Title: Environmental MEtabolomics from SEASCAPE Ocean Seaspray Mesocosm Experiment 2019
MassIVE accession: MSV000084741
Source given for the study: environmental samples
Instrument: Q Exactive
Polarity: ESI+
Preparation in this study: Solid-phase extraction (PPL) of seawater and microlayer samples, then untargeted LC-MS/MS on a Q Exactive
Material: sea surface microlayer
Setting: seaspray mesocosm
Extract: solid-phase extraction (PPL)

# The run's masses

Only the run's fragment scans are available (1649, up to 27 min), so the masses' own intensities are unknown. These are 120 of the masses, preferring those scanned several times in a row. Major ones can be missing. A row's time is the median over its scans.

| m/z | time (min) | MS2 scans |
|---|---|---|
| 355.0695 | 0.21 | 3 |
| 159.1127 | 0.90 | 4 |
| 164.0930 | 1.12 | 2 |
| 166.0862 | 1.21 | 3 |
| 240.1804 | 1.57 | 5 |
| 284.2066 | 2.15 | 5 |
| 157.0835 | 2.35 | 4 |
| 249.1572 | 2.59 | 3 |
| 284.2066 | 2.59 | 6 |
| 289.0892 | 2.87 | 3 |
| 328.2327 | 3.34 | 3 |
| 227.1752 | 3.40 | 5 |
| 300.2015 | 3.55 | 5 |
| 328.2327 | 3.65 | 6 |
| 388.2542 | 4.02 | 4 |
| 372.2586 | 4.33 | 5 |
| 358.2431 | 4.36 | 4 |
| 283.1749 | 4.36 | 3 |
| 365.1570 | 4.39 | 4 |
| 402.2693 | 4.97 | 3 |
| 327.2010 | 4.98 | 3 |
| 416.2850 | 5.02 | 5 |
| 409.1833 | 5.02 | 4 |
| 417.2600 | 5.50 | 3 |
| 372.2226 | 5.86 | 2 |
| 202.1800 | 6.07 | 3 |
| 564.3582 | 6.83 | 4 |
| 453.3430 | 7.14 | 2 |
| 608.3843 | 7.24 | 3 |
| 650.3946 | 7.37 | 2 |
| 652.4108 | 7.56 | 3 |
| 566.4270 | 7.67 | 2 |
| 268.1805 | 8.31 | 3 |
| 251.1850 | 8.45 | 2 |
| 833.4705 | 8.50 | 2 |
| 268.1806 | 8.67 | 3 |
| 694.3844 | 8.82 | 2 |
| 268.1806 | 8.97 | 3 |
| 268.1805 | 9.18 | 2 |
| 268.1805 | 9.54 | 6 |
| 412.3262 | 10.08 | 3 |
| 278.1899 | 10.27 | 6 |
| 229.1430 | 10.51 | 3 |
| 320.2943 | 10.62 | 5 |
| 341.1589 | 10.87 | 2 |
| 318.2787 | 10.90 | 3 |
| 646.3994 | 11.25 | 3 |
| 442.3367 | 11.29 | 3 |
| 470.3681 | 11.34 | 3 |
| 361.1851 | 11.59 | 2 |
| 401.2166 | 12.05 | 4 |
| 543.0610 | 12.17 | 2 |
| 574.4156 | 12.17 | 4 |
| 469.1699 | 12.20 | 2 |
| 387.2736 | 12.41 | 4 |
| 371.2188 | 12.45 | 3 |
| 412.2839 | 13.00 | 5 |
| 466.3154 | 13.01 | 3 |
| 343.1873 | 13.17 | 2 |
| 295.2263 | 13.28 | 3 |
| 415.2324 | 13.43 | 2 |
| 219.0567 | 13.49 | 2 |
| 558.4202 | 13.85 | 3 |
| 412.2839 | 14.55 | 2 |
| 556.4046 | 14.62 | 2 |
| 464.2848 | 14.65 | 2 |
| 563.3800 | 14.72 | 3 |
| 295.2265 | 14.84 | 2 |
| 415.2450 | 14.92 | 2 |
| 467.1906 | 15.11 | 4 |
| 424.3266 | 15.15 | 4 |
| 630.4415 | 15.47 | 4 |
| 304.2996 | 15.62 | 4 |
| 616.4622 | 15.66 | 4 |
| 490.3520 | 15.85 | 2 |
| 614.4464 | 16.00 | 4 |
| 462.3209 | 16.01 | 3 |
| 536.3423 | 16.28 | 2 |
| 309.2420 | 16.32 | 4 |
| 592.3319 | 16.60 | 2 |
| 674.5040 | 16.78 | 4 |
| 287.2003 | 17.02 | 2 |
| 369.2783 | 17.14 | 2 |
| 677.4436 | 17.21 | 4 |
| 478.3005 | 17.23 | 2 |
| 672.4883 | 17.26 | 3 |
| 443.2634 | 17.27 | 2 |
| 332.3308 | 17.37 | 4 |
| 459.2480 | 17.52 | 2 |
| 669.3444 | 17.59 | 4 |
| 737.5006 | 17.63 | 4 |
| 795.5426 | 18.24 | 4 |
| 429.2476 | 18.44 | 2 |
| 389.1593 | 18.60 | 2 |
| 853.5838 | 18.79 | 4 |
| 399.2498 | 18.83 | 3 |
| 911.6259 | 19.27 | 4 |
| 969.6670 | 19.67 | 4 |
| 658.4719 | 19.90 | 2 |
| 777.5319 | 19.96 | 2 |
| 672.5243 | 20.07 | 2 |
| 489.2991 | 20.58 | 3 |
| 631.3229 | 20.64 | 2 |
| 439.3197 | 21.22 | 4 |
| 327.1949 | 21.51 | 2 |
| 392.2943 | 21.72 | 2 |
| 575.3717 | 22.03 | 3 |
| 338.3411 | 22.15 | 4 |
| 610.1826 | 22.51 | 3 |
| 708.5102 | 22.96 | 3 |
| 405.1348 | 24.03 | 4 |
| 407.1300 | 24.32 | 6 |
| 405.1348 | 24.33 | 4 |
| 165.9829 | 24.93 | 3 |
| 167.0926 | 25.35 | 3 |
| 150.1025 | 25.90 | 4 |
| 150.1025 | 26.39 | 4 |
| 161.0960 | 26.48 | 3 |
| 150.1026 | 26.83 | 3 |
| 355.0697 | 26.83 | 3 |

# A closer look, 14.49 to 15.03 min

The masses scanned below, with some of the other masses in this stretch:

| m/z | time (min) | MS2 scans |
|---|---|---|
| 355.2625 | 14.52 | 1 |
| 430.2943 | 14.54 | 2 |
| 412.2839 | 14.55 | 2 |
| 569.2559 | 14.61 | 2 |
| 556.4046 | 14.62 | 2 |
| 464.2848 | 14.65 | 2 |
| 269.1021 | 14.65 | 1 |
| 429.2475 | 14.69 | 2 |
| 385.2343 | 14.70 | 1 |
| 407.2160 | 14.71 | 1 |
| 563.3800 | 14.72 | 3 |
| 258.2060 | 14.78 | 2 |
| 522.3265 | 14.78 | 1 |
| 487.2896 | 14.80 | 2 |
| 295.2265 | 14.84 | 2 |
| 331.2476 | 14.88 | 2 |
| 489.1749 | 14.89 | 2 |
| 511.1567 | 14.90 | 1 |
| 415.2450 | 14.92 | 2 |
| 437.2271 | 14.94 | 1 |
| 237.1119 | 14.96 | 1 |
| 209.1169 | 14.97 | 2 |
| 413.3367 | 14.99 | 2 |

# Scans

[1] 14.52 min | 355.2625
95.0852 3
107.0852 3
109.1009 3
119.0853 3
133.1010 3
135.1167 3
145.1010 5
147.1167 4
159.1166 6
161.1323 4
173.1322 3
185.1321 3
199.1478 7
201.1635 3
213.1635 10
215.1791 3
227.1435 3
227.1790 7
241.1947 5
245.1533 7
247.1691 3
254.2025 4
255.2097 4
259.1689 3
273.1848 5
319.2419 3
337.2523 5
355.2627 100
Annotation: The ion is C24H35O2+. Confidence 1.00.
Peaks: 95.0852 C7H11+; 107.0852 C8H11+; 109.1009 C8H13+; 119.0853 C9H11+; 133.1010 C10H13+; 135.1167 C10H15+; 145.1010 C11H13+; 147.1167 C11H15+; 159.1166 C12H15+; 161.1323 C12H17+; 173.1322 C13H17+; 185.1321 C14H17+; 199.1478 C15H19+; 201.1635 C15H21+; 213.1635 C16H21+; 215.1791 C16H23+; 227.1435 C16H19O+; 227.1790 C17H23+; 241.1947 C18H25+; 245.1533 C16H21O2+; 247.1691 C16H23O2+; 254.2025 C19H26+•; 255.2097 C19H27+; 259.1689 C17H23O2+ (C7H12 lost); 273.1848 C18H25O2+ (C6H10 lost); 319.2419 C24H31+ (2 H2O lost); 337.2523 C24H33O+ (H2O lost); 355.2627 precursor

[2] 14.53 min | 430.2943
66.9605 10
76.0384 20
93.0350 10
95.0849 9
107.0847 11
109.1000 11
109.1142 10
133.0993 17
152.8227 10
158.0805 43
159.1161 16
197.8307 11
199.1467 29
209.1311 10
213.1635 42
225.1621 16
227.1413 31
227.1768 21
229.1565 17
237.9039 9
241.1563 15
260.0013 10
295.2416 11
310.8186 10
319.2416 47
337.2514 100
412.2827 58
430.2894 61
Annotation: Mass differences fit H2O to 412.2827. Ranked ion formulas (unconfirmed): C26H40NO4+, score 0.95. Assuming C26H40NO4+: assigned product ions: 412.2827 C26H38NO3+, 337.2514 C24H33O+, 319.2416 C24H31+, 295.2416 C22H31+, 213.1635 C16H21+, 209.1311 C16H17+, 159.1161 C12H15+, 158.0805 C7H12NO3+, 109.1000 C8H13+, 107.0847 C8H11+, 95.0849 C7H11+, 76.0384 C2H6NO2+. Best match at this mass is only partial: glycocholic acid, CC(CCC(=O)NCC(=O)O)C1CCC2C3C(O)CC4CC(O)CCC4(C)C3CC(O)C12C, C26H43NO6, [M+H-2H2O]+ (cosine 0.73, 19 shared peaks).

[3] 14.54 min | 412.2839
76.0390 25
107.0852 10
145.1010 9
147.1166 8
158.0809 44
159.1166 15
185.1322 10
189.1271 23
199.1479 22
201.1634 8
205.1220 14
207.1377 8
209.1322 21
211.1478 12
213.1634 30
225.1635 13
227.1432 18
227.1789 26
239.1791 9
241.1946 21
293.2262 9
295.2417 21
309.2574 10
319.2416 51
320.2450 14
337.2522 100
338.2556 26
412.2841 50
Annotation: Likely formula C26H41NO5 ([M+H-2H2O]+, ion C26H38NO3+). Confidence 0.91. Class: Steroids and steroid derivatives.
Peaks: 76.0390 C2H6NO2+; 107.0852 C8H11+; 145.1010 C11H13+; 147.1166 C11H15+; 158.0809 C7H12NO3+; 159.1166 C12H15+; 185.1322 C14H17+; 189.1271 C13H17O+; 199.1479 C15H19+; 201.1634 C15H21+; 205.1220 C13H17O2+; 207.1377 C13H19O2+; 209.1322 C16H17+; 211.1478 C16H19+; 213.1634 C16H21+; 225.1635 C17H21+; 227.1432 C16H19O+; 227.1789 C17H23+; 239.1791 C18H23+; 241.1946 C18H25+; 293.2262 C22H29+; 295.2417 C22H31+; 309.2574 C23H33+; 319.2416 C24H31+ (C2H7NO3 lost); 337.2522 C24H33O+ (C2H5NO2 lost); 412.2841 precursor

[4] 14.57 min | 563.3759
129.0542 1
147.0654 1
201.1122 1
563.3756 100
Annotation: [M+Na]+ of C27H56O10, probably PPG (9), CC(O)COC(C)COC(C)COC(C)COC(C)COC(C)COC(C)COC(C)COC(C)CO. Another ion of the same compound would help confirm this. Confidence 0.74.
Peaks: 129.0542 C6H9O3+; 147.0654 C6H11O4+; 201.1122 C10H17O4+; 563.3756 precursor

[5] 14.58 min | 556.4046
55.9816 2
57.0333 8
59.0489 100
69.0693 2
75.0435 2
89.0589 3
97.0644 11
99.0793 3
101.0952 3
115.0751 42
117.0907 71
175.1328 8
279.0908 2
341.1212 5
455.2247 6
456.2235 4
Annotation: Likely formula C27H54O10 ([M+NH4]+, ion C27H58NO10+). Confidence 0.95.
Peaks: 57.0333 C3H5O+; 59.0489 C3H7O+; 97.0644 C6H9O+; 115.0751 C6H11O2+; 117.0907 C6H13O2+; 175.1328 C9H19O3+
Ranked candidates for C27H54O10 [M+NH4]+: CC(O)COC(C)COC(C)COC(C)COC(C)COC(C)COC(C)COC(C)COCC1CO1 (in silico), p=0.11; CC(CO)OCC(C)OCC(C)OCC(C)OCC(C)OCC(C)OCC(C)OCC(C)OCC1CO1 (in silico), p=0.03; something else, p=0.86

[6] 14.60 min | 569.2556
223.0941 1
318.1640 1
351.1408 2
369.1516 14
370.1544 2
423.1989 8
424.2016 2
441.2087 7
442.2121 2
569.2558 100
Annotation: Likely formula C26H42O12 ([M+Na]+, ion C26H42NaO12+). Confidence 0.98.
Peaks: 223.0941 C10H16NaO4+; 351.1408 C16H24NaO7+; 369.1516 C16H26NaO8+; 423.1989 C20H32NaO8+; 441.2087 C20H34NaO9+; 569.2558 precursor

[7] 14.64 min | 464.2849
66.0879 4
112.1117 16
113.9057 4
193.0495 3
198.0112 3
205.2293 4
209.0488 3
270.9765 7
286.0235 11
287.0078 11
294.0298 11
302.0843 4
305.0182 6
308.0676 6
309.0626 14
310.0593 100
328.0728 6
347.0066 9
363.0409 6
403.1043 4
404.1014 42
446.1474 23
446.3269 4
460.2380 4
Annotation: Best ion formula, uncertain: C22H42NO9+. Another ion of the same compound would help confirm this. Some main peaks are unassigned, so the spectrum may be mixed.

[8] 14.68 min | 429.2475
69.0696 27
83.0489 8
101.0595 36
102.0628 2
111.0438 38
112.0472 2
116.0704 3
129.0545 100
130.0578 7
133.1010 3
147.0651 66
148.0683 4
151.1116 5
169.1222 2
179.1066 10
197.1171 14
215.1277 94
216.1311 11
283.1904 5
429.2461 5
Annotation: The ion is C22H37O8+. Confidence 0.99.
Peaks: 69.0696 C5H9+; 83.0489 C5H7O+; 101.0595 C5H9O2+; 111.0438 C6H7O2+; 129.0545 C6H9O3+; 147.0651 C6H11O4+; 151.1116 C10H15O+; 179.1066 C11H15O2+; 197.1171 C11H17O3+; 215.1277 C11H19O4+; 283.1904 C16H27O4+; 429.2461 precursor

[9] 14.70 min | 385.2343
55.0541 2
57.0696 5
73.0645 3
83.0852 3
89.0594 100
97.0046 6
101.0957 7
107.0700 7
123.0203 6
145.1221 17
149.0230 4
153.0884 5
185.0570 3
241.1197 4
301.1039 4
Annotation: Ranked ion formulas (unconfirmed): C17H38O7P+, score 0.67; C22H34NaO4+, score 0.14. The first would be C17H37O7P as [M+H]+. Assuming C17H38O7P+: assigned product ions: 241.1197 C9H22O5P+, 145.1221 C8H17O2+, 123.0203 C3H8O3P+, 107.0700 C4H11O3+, 101.0957 C6H13O+, 97.0046 CH6O3P+, 89.0594 C4H9O2+, 57.0696 C4H9+.

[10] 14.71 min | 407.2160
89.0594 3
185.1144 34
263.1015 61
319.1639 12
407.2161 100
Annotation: Best ion formula, uncertain: C17H37NaO7P+. Confidence 0.67.
Peaks: 89.0594 C4H9O2+; 185.1144 C8H18NaO3+; 263.1015 C9H21NaO5P+; 319.1639 C13H29NaO5P+ (C4H8O2 lost); 407.2161 precursor
Ranked candidates for C17H37O7P [M+Na]+: CCCCOCCOCCOP(C)(=O)OCCOCCOCCCC (in silico), p=0.11; something else, p=0.89

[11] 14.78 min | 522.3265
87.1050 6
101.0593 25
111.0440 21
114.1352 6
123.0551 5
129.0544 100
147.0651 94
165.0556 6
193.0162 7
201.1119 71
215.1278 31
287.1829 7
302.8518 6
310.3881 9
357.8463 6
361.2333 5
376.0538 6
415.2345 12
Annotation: Likely formula C25H44O10 ([M+NH4]+, ion C25H48NO10+). Confidence 0.92.
Peaks: 101.0593 C5H9O2+; 111.0440 C6H7O2+; 129.0544 C6H9O3+; 147.0651 C6H11O4+; 201.1119 C10H17O4+; 215.1278 C11H19O4+

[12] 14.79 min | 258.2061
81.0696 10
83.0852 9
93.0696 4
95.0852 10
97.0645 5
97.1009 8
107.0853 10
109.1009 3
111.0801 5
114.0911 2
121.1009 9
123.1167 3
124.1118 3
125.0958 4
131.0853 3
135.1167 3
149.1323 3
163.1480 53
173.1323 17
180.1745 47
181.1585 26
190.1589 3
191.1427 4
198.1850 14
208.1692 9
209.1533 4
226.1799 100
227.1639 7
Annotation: Likely formula C14H27NO3 ([M+H]+, ion C14H28NO3+). Confidence 0.99. Class: Fatty Acyls.
Peaks: 81.0696 C6H9+; 83.0852 C6H11+; 95.0852 C7H11+; 97.0645 C6H9O+; 97.1009 C7H13+; 107.0853 C8H11+; 111.0801 C7H11O+; 121.1009 C9H13+; 163.1480 C12H19+; 173.1323 C13H17+; 180.1745 C12H22N+ (C2H6O3 lost); 181.1585 C12H21O+ (C2H7NO2 lost); 191.1427 C13H19O+; 198.1850 C12H24NO+ (C2H4O2 lost); 208.1692 C13H22NO+; 209.1533 C13H21O2+; 226.1799 C13H24NO2+ (CH4O lost); 227.1639 C13H23O3+ (CH5N lost)
Ranked candidates for C14H27NO3 [M+H]+: COC(=O)CCCCCCCCCCCC(N)=O (in silico), p=0.09; 14-amino-14-oxotetradecanoic acid, NC(=O)CCCCCCCCCCCCC(=O)O (in silico), p=0.03; something else, p=0.88

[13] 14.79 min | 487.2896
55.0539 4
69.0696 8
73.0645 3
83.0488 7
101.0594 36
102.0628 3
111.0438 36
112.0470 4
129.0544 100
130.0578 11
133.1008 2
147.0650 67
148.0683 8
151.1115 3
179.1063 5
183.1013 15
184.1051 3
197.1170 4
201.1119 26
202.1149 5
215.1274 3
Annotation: Appears at about the same time as scan 11, and together they fit one molecule, C25H44O10, as [M+NH4]+ there and [M+H-H2O]+ here. Going by this scan only: Ranked ion formulas (unconfirmed): C25H43O9+, score 0.70. Assuming C25H43O9+: fragment formulas: 201.1119 C10H17O4+, 183.1013 C10H15O3+, 179.1063 C11H15O2+, 147.0650 C6H11O4+, 129.0544 C6H9O3+, 111.0438 C6H7O2+, 101.0594 C5H9O2+, 83.0488 C5H7O+, 69.0696 C5H9+, 55.0539 C4H7+.

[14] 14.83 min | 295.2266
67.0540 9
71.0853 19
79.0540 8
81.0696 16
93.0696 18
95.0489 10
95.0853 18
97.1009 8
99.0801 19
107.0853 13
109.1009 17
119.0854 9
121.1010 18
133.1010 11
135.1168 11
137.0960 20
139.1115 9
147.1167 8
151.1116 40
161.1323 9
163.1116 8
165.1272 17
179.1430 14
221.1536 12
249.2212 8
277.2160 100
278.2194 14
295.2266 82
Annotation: The ion is C18H31O3+. Confidence 1.00.
Peaks: 67.0540 C5H7+; 71.0853 C5H11+; 79.0540 C6H7+; 81.0696 C6H9+; 93.0696 C7H9+; 95.0489 C6H7O+; 95.0853 C7H11+; 97.1009 C7H13+; 99.0801 C6H11O+; 107.0853 C8H11+; 109.1009 C8H13+; 119.0854 C9H11+; 121.1010 C9H13+; 133.1010 C10H13+; 135.1168 C10H15+; 137.0960 C9H13O+; 139.1115 C9H15O+; 147.1167 C11H15+; 151.1116 C10H15O+; 161.1323 C12H17+; 163.1116 C11H15O+; 165.1272 C11H17O+; 179.1430 C12H19O+; 221.1536 C14H21O2+ (C4H10O lost); 249.2212 C17H29O+ (CH2O2 lost); 277.2160 C18H29O2+ (H2O lost); 295.2266 precursor

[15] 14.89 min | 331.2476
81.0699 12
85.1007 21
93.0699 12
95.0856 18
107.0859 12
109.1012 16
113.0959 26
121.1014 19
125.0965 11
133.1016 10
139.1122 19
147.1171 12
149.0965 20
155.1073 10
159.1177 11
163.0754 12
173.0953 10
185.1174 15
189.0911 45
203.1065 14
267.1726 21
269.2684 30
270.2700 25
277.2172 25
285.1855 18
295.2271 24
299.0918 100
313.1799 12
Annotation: Best ion formula, uncertain: C18H35O5+. Another ion of the same compound would help confirm this.

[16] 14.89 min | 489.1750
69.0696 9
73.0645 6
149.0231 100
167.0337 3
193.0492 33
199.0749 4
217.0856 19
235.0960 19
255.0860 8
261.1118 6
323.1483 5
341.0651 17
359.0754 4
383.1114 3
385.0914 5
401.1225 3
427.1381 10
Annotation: The ion is C25H29O10+. Confidence 0.93.
Peaks: 69.0696 C5H9+; 73.0645 C4H9O+; 149.0231 C8H5O3+; 193.0492 C10H9O4+; 217.0856 C13H13O3+; 235.0960 C13H15O4+; 255.0860 C12H15O6+; 261.1118 C15H17O4+; 323.1483 C17H23O6+; 341.0651 C18H13O7+; 359.0754 C18H15O8+; 385.0914 C20H17O8+; 427.1381 C23H23O8+ (C2H6O2 lost)

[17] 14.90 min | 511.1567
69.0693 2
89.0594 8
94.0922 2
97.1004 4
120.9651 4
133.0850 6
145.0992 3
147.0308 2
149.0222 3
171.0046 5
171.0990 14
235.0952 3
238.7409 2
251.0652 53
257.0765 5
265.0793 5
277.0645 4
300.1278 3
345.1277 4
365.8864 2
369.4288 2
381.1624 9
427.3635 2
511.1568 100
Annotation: Best ion formula, uncertain: C25H28NaO10+. A better scan would help confirm this.

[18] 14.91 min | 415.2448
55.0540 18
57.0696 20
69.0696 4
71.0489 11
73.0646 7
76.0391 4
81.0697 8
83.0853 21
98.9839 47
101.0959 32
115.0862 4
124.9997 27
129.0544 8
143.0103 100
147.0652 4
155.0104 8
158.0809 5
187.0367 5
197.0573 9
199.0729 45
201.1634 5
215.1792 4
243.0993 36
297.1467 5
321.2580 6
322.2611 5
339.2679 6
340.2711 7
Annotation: Likely formula C18H39O8P ([M+H]+, ion C18H40O8P+). Confidence 0.97. Class: Organic phosphoric acids and derivatives.
Peaks: 55.0540 C4H7+; 57.0696 C4H9+; 71.0489 C4H7O+; 73.0646 C4H9O+; 81.0697 C6H9+; 83.0853 C6H11+; 98.9839 H4O4P+; 101.0959 C6H13O+; 124.9997 C2H6O4P+; 129.0544 C6H9O3+; 143.0103 C2H8O5P+; 147.0652 C6H11O4+; 155.0104 C3H8O5P+; 187.0367 C4H12O6P+; 197.0573 C6H14O5P+; 199.0729 C6H16O5P+; 201.1634 C15H21+; 215.1792 C16H23+; 243.0993 C8H20O6P+

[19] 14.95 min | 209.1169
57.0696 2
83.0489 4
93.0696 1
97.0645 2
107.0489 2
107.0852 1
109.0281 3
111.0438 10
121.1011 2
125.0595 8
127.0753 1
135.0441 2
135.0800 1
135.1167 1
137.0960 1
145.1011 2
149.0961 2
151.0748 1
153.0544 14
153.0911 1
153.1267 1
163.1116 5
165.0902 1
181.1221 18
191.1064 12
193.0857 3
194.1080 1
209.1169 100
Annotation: The ion is C12H17O3+. Confidence 1.00.
Peaks: 57.0696 C4H9+; 83.0489 C5H7O+; 93.0696 C7H9+; 97.0645 C6H9O+; 107.0489 C7H7O+; 107.0852 C8H11+; 109.0281 C6H5O2+; 111.0438 C6H7O2+ (C6H10O lost); 121.1011 C9H13+ (C3H4O3 lost); 125.0595 C7H9O2+ (C5H8O lost); 127.0753 C7H11O2+ (C5H6O lost); 135.0441 C8H7O2+ (C4H10O lost); 135.0800 C9H11O+ (C3H6O2 lost); 135.1167 C10H15+ (C2H2O3 lost); 145.1011 C11H13+ (CH2O2 + H2O lost); 149.0961 C10H13O+ (C2H4O2 lost); 153.0544 C8H9O3+ (C4H8 lost); 163.1116 C11H15O+ (CH2O2 lost); 181.1221 C11H17O2+ (CO lost); 191.1064 C12H15O2+ (H2O lost); 193.0857 C11H13O3+ (CH4 lost); 209.1169 precursor

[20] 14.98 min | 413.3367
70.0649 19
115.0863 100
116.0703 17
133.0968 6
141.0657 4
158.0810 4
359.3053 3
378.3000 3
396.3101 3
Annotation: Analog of FA 16:1 amide of ornithine; mass difference +44.0262, +C2H4O. That gives C23H44N2O4 ([M+H]+). The formula is firmer than the structure.
Peaks: 70.0649 C4H8N+; 115.0863 C5H11N2O+; 116.0703 C5H10NO2+; 133.0968 C5H13N2O2+; 396.3101 C23H42NO4+ (NH3 lost)

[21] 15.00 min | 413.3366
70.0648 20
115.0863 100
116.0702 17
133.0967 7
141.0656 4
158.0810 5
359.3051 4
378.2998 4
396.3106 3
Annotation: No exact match. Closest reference: FA 16:1 amide of ornithine ([M+H]+ 369.3112), shifted by +44.0262 (+C2H4O). So [M+H]+ of C23H44N2O4. The link is tentative.
Peaks: 70.0648 C4H8N+; 115.0863 C5H11N2O+; 116.0702 C5H10NO2+; 133.0967 C5H13N2O2+; 396.3106 C23H42NO4+ (NH3 lost)

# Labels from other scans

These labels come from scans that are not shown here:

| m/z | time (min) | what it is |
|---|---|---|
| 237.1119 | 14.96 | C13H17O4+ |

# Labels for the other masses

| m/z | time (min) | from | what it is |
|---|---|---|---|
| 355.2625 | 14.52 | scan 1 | C24H35O2+ |
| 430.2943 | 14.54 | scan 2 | no label |
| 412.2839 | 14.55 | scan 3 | probably C26H41NO5 [M+H-2H2O]+ |
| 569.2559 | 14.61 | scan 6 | probably C26H42O12 [M+Na]+ |
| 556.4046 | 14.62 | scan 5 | probably C27H54O10 [M+NH4]+ |
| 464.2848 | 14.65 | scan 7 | tentatively C22H42NO9+ (the spectrum may be mixed) |
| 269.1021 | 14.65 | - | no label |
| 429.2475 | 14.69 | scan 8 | C22H37O8+ |
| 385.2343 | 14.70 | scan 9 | no label |
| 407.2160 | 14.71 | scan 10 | tentatively C17H37NaO7P+ |
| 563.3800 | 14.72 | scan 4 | likely PPG (9), C27H56O10 [M+Na]+, usually a lab contaminant |
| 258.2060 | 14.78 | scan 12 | probably C14H27NO3 [M+H]+ |
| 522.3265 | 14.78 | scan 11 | probably C25H44O10 [M+NH4]+ |
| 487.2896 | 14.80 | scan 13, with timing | probably [M+H-H2O]+ of the molecule that gives 522.3265 (C25H44O10) |
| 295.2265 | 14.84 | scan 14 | C18H31O3+ |
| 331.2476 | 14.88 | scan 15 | tentatively C18H35O5+ |
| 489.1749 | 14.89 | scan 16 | C25H29O10+ |
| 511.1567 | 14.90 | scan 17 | tentatively C25H28NaO10+ |
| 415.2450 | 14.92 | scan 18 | probably C18H39O8P [M+H]+ |
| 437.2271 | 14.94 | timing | probably [M+Na]+ of the molecule that gives 415.2450 (C18H39O8P) |
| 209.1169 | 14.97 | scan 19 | C12H17O3+ |
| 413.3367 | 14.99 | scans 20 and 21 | probably C23H44N2O4 [M+H]+ |

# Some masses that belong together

- At 14.78 min, 2 masses probably come from one molecule, C25H44O10: 522.3265 [M+NH4]+ and 487.2896 [M+H-H2O]+.
- At 14.92 min, 2 masses probably come from one molecule, C18H39O8P: 415.2450 [M+H]+ and 437.2271 [M+Na]+.